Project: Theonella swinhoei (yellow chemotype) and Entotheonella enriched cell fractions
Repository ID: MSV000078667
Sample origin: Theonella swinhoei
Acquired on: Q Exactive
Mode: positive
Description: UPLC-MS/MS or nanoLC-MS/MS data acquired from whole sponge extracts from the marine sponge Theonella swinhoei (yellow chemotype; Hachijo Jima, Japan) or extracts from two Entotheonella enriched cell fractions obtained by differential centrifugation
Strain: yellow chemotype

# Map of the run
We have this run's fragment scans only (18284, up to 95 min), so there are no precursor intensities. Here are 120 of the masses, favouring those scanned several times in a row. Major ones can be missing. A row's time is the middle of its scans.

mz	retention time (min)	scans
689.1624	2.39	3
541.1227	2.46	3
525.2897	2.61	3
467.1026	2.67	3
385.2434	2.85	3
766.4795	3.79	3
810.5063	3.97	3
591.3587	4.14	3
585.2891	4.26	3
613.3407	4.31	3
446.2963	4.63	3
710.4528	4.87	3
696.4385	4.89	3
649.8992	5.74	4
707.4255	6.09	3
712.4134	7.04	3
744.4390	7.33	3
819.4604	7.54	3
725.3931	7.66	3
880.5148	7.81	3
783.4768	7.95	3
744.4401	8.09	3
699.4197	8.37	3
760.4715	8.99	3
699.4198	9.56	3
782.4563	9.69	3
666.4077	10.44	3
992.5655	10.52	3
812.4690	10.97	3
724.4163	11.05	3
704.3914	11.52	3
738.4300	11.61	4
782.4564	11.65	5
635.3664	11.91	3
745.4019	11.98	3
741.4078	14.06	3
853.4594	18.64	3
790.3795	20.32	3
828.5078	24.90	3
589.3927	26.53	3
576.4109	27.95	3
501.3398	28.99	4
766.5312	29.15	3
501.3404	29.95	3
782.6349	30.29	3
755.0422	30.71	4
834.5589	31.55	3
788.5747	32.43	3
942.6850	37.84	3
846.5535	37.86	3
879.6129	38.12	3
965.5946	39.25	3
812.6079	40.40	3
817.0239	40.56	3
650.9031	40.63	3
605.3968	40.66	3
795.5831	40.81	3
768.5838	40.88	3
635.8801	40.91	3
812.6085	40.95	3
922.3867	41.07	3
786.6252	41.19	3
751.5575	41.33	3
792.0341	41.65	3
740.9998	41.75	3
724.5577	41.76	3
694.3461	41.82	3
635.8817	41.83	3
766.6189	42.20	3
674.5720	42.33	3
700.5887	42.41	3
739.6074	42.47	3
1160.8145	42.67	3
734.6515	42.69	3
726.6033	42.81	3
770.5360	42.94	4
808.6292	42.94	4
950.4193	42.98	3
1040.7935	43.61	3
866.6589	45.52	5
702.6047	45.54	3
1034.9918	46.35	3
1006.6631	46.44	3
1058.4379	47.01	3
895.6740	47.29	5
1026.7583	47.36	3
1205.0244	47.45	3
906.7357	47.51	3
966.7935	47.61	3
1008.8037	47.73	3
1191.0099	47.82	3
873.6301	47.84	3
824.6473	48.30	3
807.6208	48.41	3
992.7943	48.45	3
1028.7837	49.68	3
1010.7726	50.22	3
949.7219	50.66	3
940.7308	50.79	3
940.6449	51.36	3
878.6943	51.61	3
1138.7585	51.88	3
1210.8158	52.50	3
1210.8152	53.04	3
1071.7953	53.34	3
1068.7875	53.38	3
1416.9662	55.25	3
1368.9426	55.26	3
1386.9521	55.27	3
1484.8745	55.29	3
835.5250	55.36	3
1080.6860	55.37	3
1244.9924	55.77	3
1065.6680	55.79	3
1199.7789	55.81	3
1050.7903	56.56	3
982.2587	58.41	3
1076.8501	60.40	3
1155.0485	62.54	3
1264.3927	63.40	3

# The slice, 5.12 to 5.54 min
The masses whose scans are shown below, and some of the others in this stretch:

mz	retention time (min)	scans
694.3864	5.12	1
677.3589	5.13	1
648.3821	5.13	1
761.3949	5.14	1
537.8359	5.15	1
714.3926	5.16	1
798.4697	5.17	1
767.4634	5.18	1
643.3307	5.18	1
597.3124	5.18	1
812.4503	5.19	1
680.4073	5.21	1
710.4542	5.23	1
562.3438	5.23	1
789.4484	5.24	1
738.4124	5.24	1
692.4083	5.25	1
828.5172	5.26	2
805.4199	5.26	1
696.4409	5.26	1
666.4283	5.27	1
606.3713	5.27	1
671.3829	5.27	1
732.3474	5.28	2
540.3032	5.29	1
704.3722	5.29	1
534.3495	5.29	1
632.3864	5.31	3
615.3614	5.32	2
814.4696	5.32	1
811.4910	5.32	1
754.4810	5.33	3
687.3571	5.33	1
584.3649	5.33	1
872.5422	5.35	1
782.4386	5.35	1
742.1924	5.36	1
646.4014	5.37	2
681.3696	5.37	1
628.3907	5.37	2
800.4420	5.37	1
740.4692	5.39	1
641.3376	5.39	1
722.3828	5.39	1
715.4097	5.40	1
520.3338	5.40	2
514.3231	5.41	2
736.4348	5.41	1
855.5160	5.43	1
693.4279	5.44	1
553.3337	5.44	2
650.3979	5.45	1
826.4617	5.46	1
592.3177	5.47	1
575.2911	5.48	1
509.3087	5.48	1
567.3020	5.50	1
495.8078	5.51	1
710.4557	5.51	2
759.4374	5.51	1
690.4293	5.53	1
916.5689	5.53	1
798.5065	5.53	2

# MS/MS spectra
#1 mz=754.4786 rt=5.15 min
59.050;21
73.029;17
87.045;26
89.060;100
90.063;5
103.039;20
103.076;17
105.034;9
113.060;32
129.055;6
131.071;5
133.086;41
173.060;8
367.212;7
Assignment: Tentatively COCCOCCOCCOCCOCCOCCOCCOCCOCCOCCOCCOCCOCCOCCOCCOCCO or a related isomer (C33H68O17, [M+NH4]+).
Fragment ions: 59.050 C3H7O+ | 73.029 C3H5O2+ | 87.045 C4H7O2+ | 89.060 C4H9O2+ | 103.039 C4H7O3+ | 103.076 C5H11O2+ | 105.034 C7H5O+ | 113.060 C6H9O2+ | 129.055 C6H9O3+ | 131.071 C6H11O3+ | 367.212 C20H31O6+
Possible structures for C33H68O17 [M+NH4]+ (probability): COCCOCCOCCOCCOCCOCCOCCOCCOCCOCCOCCOCCOCCOCCOCCOCCO 0.16 | other 0.84

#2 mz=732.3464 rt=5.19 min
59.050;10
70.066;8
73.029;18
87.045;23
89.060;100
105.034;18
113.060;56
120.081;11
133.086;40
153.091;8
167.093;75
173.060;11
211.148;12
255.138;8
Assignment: Low-mass fragments fit 89.060 C4H9O2+, 87.045 C4H7O2+, 73.029 C3H5O2+, 70.066 C4H8N+, 59.050 C3H7O+. Commonly read as 89.060 (polyethylene glycol unit), though other structures fit.

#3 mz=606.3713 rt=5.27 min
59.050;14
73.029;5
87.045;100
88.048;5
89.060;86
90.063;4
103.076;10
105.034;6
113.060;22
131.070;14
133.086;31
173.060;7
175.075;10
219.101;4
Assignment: Ion C26H56NO14+, likely [M+NH4]+ of C26H52O14; structure open.
Fragment ions: 59.050 C3H7O+ | 73.029 C3H5O2+ | 87.045 C4H7O2+ | 89.060 C4H9O2+ | 103.076 C5H11O2+ | 105.034 C7H5O+ | 113.060 C6H9O2+ | 131.070 C6H11O3+ | 175.075 C11H11O2+
Possible structures for C26H52O14 [M+NH4]+ (probability): COC(=O)CCOCCOCCOCCOCCOCCOCCOCCOCCOCCOCCOCCO 0.27 | OCCOCCOCCOCCOCCOCCOC=COCCOCCOCCOCCOCCOCCO (in silico) 0.04 | CC(=O)OCCOCCOCCOCCOCCOCCOCCOCCOCCOCCOCCOCCO (in silico) 0.03 | other 0.66

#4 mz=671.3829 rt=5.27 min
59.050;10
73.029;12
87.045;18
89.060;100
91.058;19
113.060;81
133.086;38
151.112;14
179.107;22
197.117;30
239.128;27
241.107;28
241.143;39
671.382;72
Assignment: Low-mass fragments fit 89.060 C4H9O2+, 87.045 C4H7O2+, 73.029 C3H5O2+, 59.050 C3H7O+. Commonly read as 89.060 (polyethylene glycol unit), though other structures fit. Candidate ion formulas, none certain: C31H59O15+ 0.27; C38H55O10+ 0.09.

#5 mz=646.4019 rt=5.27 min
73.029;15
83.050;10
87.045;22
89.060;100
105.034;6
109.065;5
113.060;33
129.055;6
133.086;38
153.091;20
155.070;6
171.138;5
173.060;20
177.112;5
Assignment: Low-mass fragments fit 89.060 C4H9O2+, 87.045 C4H7O2+, 73.029 C3H5O2+. Commonly read as 89.060 (polyethylene glycol unit), though other structures fit.

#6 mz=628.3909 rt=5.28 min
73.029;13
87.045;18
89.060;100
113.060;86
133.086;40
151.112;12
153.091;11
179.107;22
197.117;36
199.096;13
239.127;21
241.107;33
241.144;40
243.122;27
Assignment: Best ion formula, uncertain: C29H58NO13+.
Fragment ions: 73.029 C3H5O2+ | 87.045 C4H7O2+ | 89.060 C4H9O2+ | 113.060 C6H9O2+ | 151.112 C10H15O+ | 153.091 C9H13O2+ | 179.107 C11H15O2+ | 197.117 C11H17O3+ | 199.096 C10H15O4+ | 239.127 C13H19O4+ | 241.107 C12H17O5+ | 241.144 C13H21O4+ | 243.122 C12H19O5+

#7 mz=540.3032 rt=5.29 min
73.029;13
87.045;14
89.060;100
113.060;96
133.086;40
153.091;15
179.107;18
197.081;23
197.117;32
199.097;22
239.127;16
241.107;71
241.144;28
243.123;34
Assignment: Low-mass fragments fit 89.060 C4H9O2+, 87.045 C4H7O2+, 73.029 C3H5O2+. Commonly read as 89.060 (polyethylene glycol unit), though other structures fit. Candidate ion formulas, none certain: C24H46NO12+ 0.22.

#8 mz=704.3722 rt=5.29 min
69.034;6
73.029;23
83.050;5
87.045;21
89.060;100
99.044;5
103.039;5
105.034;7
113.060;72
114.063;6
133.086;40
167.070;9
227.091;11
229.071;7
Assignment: Low-mass fragments fit 103.039 C4H7O3+, 89.060 C4H9O2+, 87.045 C4H7O2+, 73.029 C3H5O2+. Commonly read as 89.060 (polyethylene glycol unit), though other structures fit.

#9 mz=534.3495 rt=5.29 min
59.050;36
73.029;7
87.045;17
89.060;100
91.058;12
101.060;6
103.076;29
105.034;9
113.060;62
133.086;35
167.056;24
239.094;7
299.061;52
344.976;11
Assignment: Ion C23H52NO12+, likely [M+NH4]+ of C23H48O12; structure open. Likely class: Organooxygen compounds.
Fragment ions: 59.050 C3H7O+ | 73.029 C3H5O2+ | 87.045 C4H7O2+ | 89.060 C4H9O2+ | 101.060 C5H9O2+ | 103.076 C5H11O2+ | 105.034 C7H5O+ | 113.060 C6H9O2+ | 167.056 C5H11O6+
Possible structures for C23H48O12 [M+NH4]+ (probability): COCCOCCOCCOCCOCCOCCOCCOCCOCCOCCOCCO 0.47 | other 0.53

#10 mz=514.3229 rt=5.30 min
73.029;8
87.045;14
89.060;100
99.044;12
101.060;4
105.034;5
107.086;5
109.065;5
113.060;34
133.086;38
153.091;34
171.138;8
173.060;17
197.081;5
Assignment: Best ion formula, uncertain: C23H48NO11+. This spectrum alone may not be enough to confirm it.
Fragment ions: 73.029 C3H5O2+ | 87.045 C4H7O2+ | 89.060 C4H9O2+ | 99.044 C5H7O2+ | 101.060 C5H9O2+ | 105.034 C7H5O+ | 107.086 C8H11+ | 109.065 C7H9O+ | 113.060 C6H9O2+ | 153.091 C9H13O2+ | 171.138 C10H19O2+ | 197.081 C10H13O4+

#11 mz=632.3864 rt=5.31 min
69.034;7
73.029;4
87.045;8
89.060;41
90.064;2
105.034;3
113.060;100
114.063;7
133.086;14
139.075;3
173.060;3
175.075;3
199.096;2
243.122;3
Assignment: Ion C28H58NO14+, likely [M+NH4]+ of C28H54O14; structure open.
Fragment ions: 69.034 C4H5O+ | 87.045 C4H7O2+ | 89.060 C4H9O2+ | 113.060 C6H9O2+
Possible structures for C28H54O14 [M+NH4]+ (probability): C=C(C)C(=O)OCCOCCOCCOCCOCCOCCOCCOCCOCCOCCOCCOCCO 0.59 | other 0.41

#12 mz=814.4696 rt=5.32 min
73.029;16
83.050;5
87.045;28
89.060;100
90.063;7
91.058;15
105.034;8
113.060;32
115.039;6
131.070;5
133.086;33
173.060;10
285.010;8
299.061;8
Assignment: Low-mass fragments fit 89.060 C4H9O2+, 87.045 C4H7O2+, 73.029 C3H5O2+. Commonly read as 89.060 (polyethylene glycol unit), though other structures fit.

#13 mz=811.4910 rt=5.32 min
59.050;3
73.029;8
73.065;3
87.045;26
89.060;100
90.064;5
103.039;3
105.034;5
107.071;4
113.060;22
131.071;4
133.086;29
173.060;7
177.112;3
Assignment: Best ion formula, uncertain: C36H75O19+. Likely class: Organooxygen compounds.
Fragment ions: 73.029 C3H5O2+ | 87.045 C4H7O2+ | 89.060 C4H9O2+ | 105.034 C7H5O+ | 113.060 C6H9O2+ | 131.071 C6H11O3+

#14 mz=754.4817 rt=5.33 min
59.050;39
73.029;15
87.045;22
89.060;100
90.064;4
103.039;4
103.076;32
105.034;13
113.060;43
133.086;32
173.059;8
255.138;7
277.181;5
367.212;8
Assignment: Tentatively COCCOCCOCCOCCOCCOCCOCCOCCOCCOCCOCCOCCOCCOCCOCCOCCO or a related isomer (C33H68O17, [M+NH4]+).
Fragment ions: 59.050 C3H7O+ | 73.029 C3H5O2+ | 87.045 C4H7O2+ | 89.060 C4H9O2+ | 103.039 C4H7O3+ | 103.076 C5H11O2+ | 105.034 C7H5O+ | 113.060 C6H9O2+ | 255.138 C17H19O2+ | 277.181 C17H25O3+ | 367.212 C20H31O6+
Possible structures for C33H68O17 [M+NH4]+ (probability): COCCOCCOCCOCCOCCOCCOCCOCCOCCOCCOCCOCCOCCOCCOCCOCCO 0.16 | other 0.84

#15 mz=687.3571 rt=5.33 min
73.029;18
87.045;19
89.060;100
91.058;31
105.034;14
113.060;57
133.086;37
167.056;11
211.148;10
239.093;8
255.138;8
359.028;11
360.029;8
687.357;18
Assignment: Best ion formula, uncertain: C32H56NaO14+. This spectrum alone may not be enough to confirm it.
Fragment ions: 73.029 C3H5O2+ | 87.045 C4H7O2+ | 89.060 C4H9O2+ | 105.034 C7H5O+ | 113.060 C6H9O2+ | 167.056 C5H11O6+ | 239.093 C12H15O5+ | 687.357 precursor

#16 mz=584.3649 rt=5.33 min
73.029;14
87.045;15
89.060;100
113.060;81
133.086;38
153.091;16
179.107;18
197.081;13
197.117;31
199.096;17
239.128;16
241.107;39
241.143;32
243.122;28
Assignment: Low-mass fragments fit 89.060 C4H9O2+, 87.045 C4H7O2+, 73.029 C3H5O2+. Commonly read as 89.060 (polyethylene glycol unit), though other structures fit. Candidate ion formulas, none certain: C27H54NO12+ 0.10.

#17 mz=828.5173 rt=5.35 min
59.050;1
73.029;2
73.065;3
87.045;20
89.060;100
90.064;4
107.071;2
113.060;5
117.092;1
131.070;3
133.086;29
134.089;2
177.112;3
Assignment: [M+NH4]+ of C36H74O19, probably OCCOCCOCCOCCOCCOCCOCCOCCOCCOCCOCCOCCOCCOCCOCCOCCOCCOCCO. Likely class: Organooxygen compounds.
Fragment ions: 87.045 C4H7O2+ | 89.060 C4H9O2+ | 113.060 C6H9O2+
Possible structures for C36H74O19 [M+NH4]+ (probability): OCCOCCOCCOCCOCCOCCOCCOCCOCCOCCOCCOCCOCCOCCOCCOCCOCCOCCO 0.70 | other 0.30

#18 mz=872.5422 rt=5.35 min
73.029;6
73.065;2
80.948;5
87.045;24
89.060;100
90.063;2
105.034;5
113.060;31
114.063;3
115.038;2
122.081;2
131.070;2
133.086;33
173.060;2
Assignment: Tentatively OCCOCCOCCOCCOCCOCCOCCOCCOCCOCCOCCOCCOCCOCCOCCOCCOCCOCCOCCO (C38H78O20, [M+NH4]+). Likely class: Organooxygen compounds.
Fragment ions: 73.029 C3H5O2+ | 87.045 C4H7O2+ | 89.060 C4H9O2+ | 105.034 C7H5O+ | 113.060 C6H9O2+
Possible structures for C38H78O20 [M+NH4]+ (probability): OCCOCCOCCOCCOCCOCCOCCOCCOCCOCCOCCOCCOCCOCCOCCOCCOCCOCCOCCO 0.70 | other 0.30

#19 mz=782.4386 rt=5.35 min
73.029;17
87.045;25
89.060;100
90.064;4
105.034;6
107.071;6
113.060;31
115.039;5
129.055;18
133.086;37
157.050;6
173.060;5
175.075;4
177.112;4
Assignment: Low-mass fragments fit 107.071 C4H11O3+, 89.060 C4H9O2+, 87.045 C4H7O2+, 73.029 C3H5O2+. Commonly read as 89.060 (polyethylene glycol unit), though other structures fit.

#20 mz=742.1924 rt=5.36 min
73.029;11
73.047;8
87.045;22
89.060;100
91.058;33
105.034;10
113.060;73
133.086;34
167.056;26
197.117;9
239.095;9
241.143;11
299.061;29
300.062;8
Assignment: Low-mass fragments fit 89.060 C4H9O2+, 87.045 C4H7O2+, 73.029 C3H5O2+. Commonly read as 89.060 (polyethylene glycol unit), though other structures fit.

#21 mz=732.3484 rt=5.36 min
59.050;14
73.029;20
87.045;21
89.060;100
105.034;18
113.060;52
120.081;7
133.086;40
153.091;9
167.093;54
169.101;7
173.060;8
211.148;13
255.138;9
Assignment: Low-mass fragments fit 89.060 C4H9O2+, 87.045 C4H7O2+, 73.029 C3H5O2+, 59.050 C3H7O+. Commonly read as 89.060 (polyethylene glycol unit), though other structures fit.

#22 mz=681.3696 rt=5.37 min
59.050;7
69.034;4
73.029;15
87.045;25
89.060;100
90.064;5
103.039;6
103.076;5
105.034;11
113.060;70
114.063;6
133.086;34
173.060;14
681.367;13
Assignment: Tentatively C=C(C)C(=O)OCCOCCOCCOCCOCCOCCOCCOCCOCCOCCOCCOCCOCCO (C30H58O15, [M+Na]+). Another ion of the same compound would help confirm this.
Fragment ions: 59.050 C3H7O+ | 69.034 C4H5O+ | 73.029 C3H5O2+ | 87.045 C4H7O2+ | 89.060 C4H9O2+ | 103.039 C4H7O3+ | 103.076 C5H11O2+ | 105.034 C7H5O+ | 113.060 C6H9O2+ | 681.367 precursor

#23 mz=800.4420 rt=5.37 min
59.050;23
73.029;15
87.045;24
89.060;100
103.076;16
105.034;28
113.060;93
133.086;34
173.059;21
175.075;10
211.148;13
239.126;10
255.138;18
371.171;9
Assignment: Low-mass fragments fit 89.060 C4H9O2+, 87.045 C4H7O2+, 73.029 C3H5O2+, 59.050 C3H7O+. Commonly read as 89.060 (polyethylene glycol unit), though other structures fit.

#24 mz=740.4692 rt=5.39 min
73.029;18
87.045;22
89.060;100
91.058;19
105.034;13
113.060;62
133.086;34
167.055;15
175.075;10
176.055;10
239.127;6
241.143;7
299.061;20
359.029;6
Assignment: Tentatively HO-PEG16-OH, OCCOCCOCCOCCOCCOCCOCCOCCOCCOCCOCCOCCOCCOCCOCCOCCO (C32H66O17, [M+NH4]+). This scan alone may not settle the call.
Fragment ions: 73.029 C3H5O2+ | 87.045 C4H7O2+ | 89.060 C4H9O2+ | 105.034 C7H5O+ | 113.060 C6H9O2+ | 167.055 C5H11O6+ | 175.075 C11H11O2+ | 176.055 C6H10NO5+ | 239.127 C13H19O4+ | 241.143 C13H21O4+
Possible structures for C32H66O17 [M+NH4]+ (probability): HO-PEG16-OH, OCCOCCOCCOCCOCCOCCOCCOCCOCCOCCOCCOCCOCCOCCOCCOCCO 0.54 | other 0.46

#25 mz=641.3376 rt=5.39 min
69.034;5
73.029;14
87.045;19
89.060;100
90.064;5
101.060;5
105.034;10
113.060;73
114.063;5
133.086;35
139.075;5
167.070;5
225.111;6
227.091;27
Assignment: Low-mass fragments fit 89.060 C4H9O2+, 87.045 C4H7O2+, 73.029 C3H5O2+. Commonly read as 89.060 (polyethylene glycol unit), though other structures fit. Candidate ion formulas, none certain: C29H53O15+ 0.15.

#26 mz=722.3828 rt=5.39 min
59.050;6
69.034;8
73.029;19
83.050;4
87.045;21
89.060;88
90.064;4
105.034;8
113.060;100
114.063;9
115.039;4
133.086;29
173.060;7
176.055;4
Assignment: Low-mass fragments fit 89.060 C4H9O2+, 87.045 C4H7O2+, 73.029 C3H5O2+, 59.050 C3H7O+. Commonly read as 89.060 (polyethylene glycol unit), though other structures fit.

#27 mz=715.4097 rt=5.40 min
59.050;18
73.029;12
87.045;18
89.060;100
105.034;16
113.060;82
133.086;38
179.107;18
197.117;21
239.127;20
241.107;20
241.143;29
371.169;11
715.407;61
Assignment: Ion C31H64NaO16+, likely [M+Na]+ of C31H64O16; structure open. Likely class: Organooxygen compounds. Another ion of the same compound would help confirm this.
Fragment ions: 59.050 C3H7O+ | 73.029 C3H5O2+ | 87.045 C4H7O2+ | 89.060 C4H9O2+ | 105.034 C7H5O+ | 113.060 C6H9O2+ | 715.407 precursor

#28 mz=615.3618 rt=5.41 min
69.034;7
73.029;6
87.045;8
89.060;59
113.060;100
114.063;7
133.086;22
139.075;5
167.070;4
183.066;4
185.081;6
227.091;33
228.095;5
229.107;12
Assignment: Low-mass fragments fit 89.060 C4H9O2+, 87.045 C4H7O2+, 73.029 C3H5O2+. Commonly read as 89.060 (polyethylene glycol unit), though other structures fit.

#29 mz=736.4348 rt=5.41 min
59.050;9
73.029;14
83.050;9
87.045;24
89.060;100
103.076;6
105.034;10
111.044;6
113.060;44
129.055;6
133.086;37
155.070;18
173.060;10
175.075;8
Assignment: Ion C32H66NO17+, likely [M+NH4]+ of C32H62O17; structure open.
Fragment ions: 59.050 C3H7O+ | 73.029 C3H5O2+ | 83.050 C5H7O+ | 87.045 C4H7O2+ | 89.060 C4H9O2+ | 103.076 C5H11O2+ | 105.034 C7H5O+ | 111.044 C6H7O2+ | 113.060 C6H9O2+ | 129.055 C6H9O3+ | 155.070 C8H11O3+ | 175.075 C11H11O2+
Possible structures for C32H62O17 [M+NH4]+ (probability): OCCOCCOCCOCCOCCOCCOCCOC1COC2C(OCCOCCOCCOCCOCCOCCO)COC12 (in silico) 0.12 | other 0.88

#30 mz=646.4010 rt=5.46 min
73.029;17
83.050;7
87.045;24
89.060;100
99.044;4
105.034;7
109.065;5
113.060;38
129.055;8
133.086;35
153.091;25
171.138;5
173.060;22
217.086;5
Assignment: Low-mass fragments fit 89.060 C4H9O2+, 87.045 C4H7O2+, 73.029 C3H5O2+. Commonly read as 89.060 (polyethylene glycol unit), though other structures fit.

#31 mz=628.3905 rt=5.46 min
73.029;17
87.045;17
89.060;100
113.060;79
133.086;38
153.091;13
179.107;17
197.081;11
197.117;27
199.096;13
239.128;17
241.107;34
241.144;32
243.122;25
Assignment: Best ion formula, uncertain: C29H58NO13+.
Fragment ions: 73.029 C3H5O2+ | 87.045 C4H7O2+ | 89.060 C4H9O2+ | 113.060 C6H9O2+ | 153.091 C9H13O2+ | 179.107 C11H15O2+ | 197.081 C10H13O4+ | 197.117 C11H17O3+ | 199.096 C10H15O4+ | 239.128 C13H19O4+ | 241.107 C12H17O5+ | 241.144 C13H21O4+ | 243.122 C12H19O5+

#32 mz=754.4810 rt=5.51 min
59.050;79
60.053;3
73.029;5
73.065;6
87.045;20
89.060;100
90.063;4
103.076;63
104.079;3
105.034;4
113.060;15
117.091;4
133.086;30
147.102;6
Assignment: Ion C33H72NO17+, likely [M+NH4]+ of C33H68O17; structure open.
Fragment ions: 59.050 C3H7O+ | 73.029 C3H5O2+ | 73.065 C4H9O+ | 87.045 C4H7O2+ | 89.060 C4H9O2+ | 103.076 C5H11O2+ | 113.060 C6H9O2+ | 147.102 C7H15O3+
Possible structures for C33H68O17 [M+NH4]+ (probability): COCCOCCOCCOCCOCCOCCOCCOCCOCCOCCOCCOCCOCCOCCOCCOCCO 0.49 | OCCCOCCOCCOCCOCCOCCOCCOCCOCCOCCOCCOCCOCCOCCOCCOCCO 0.06 | other 0.45

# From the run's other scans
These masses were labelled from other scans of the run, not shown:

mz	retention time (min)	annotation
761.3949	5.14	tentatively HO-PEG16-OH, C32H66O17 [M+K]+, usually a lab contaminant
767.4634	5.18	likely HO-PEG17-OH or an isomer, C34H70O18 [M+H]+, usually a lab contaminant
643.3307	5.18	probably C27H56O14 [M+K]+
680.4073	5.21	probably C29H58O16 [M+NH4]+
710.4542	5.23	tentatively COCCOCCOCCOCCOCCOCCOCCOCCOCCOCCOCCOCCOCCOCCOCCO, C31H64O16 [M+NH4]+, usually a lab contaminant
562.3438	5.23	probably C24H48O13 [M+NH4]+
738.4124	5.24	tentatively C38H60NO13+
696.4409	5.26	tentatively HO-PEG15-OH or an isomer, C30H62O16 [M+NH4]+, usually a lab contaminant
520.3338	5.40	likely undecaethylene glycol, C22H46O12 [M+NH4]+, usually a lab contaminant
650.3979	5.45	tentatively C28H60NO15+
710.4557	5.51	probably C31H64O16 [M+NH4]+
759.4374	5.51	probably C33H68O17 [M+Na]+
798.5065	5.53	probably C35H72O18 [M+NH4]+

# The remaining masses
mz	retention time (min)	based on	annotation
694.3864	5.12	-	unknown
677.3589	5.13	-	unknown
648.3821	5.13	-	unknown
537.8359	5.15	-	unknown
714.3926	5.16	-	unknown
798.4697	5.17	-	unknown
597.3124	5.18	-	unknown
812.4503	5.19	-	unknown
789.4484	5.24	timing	probably [M+Na]+ of the molecule that gives 767.4634 (likely HO-PEG17-OH or an isomer), usually a lab contaminant
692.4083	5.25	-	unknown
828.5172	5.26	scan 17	likely OCCOCCOCCOCCOCCOCCOCCOCCOCCOCCOCCOCCOCCOCCOCCOCCOCCOCCO, C36H74O19 [M+NH4]+, usually a lab contaminant
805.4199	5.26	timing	probably [M+K]+ of the molecule that gives 767.4634 (likely HO-PEG17-OH or an isomer), usually a lab contaminant
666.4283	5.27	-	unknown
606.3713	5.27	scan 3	probably C26H52O14 [M+NH4]+
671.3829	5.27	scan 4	unknown
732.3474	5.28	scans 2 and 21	unknown
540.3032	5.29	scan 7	unknown
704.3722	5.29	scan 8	unknown
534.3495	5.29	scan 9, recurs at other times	probably C23H48O12 [M+NH4]+ (perhaps background, or a peak's tail)
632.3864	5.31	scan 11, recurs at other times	probably C28H54O14 [M+NH4]+ (perhaps background, or a peak's tail)
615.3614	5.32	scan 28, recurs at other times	unknown (perhaps background, or a peak's tail)
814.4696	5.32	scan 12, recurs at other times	unknown (perhaps background, or a peak's tail)
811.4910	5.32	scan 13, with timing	probably [M+H]+ of the molecule that gives 828.5172 (C36H74O19), usually a lab contaminant
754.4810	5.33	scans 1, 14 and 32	tentatively COCCOCCOCCOCCOCCOCCOCCOCCOCCOCCOCCOCCOCCOCCOCCOCCO or an isomer, C33H68O17 [M+NH4]+, usually a lab contaminant
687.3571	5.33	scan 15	tentatively C32H56NaO14+
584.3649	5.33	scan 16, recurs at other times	unknown (perhaps background, or a peak's tail)
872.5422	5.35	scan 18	tentatively OCCOCCOCCOCCOCCOCCOCCOCCOCCOCCOCCOCCOCCOCCOCCOCCOCCOCCOCCO, C38H78O20 [M+NH4]+, usually a lab contaminant
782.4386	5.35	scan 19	unknown
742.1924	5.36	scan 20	unknown
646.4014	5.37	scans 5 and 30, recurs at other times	unknown (perhaps background, or a peak's tail)
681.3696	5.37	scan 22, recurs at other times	tentatively C=C(C)C(=O)OCCOCCOCCOCCOCCOCCOCCOCCOCCOCCOCCOCCOCCO, C30H58O15 [M+Na]+, usually a lab contaminant (perhaps background, or a peak's tail)
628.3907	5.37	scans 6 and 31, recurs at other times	tentatively C29H58NO13+ (perhaps background, or a peak's tail)
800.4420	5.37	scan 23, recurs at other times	unknown (perhaps background, or a peak's tail)
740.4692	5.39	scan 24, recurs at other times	tentatively HO-PEG16-OH, C32H66O17 [M+NH4]+, usually a lab contaminant (perhaps background, or a peak's tail)
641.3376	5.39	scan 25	unknown
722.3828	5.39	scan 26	unknown
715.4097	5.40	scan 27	probably C31H64O16 [M+Na]+
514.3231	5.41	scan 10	tentatively C23H48NO11+
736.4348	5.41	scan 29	probably C32H62O17 [M+NH4]+
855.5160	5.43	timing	probably [M+H]+ of the molecule that gives 872.5422 (C38H78O20), usually a lab contaminant
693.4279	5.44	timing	probably [M+H]+ of the molecule that gives 715.4097 (C31H64O16)
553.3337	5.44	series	likely a PEG-type polymer or detergent, in a series 44.026 Da apart in neutral mass
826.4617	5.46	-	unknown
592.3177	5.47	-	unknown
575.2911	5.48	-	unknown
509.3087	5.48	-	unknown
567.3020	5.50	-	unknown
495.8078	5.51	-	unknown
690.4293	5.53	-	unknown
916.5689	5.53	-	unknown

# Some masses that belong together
- At 5.18 min, 3 masses probably come from one molecule, likely HO-PEG17-OH or an isomer (C34H70O18), usually a lab contaminant: 767.4634 [M+H]+, 789.4484 [M+Na]+ and 805.4199 [M+K]+.
- At 5.26 min, 2 masses probably come from one molecule, likely OCCOCCOCCOCCOCCOCCOCCOCCOCCOCCOCCOCCOCCOCCOCCOCCOCCOCCO (C36H74O19), usually a lab contaminant: 828.5172 [M+NH4]+ and 811.4910 [M+H]+.
- At 5.35 min, 2 masses probably come from one molecule, tentatively OCCOCCOCCOCCOCCOCCOCCOCCOCCOCCOCCOCCOCCOCCOCCOCCOCCOCCOCCO (C38H78O20), usually a lab contaminant: 872.5422 [M+NH4]+ and 855.5160 [M+H]+.
- At 5.40 min, 2 masses probably come from one molecule, C31H64O16: 715.4097 [M+Na]+ and 693.4279 [M+H]+.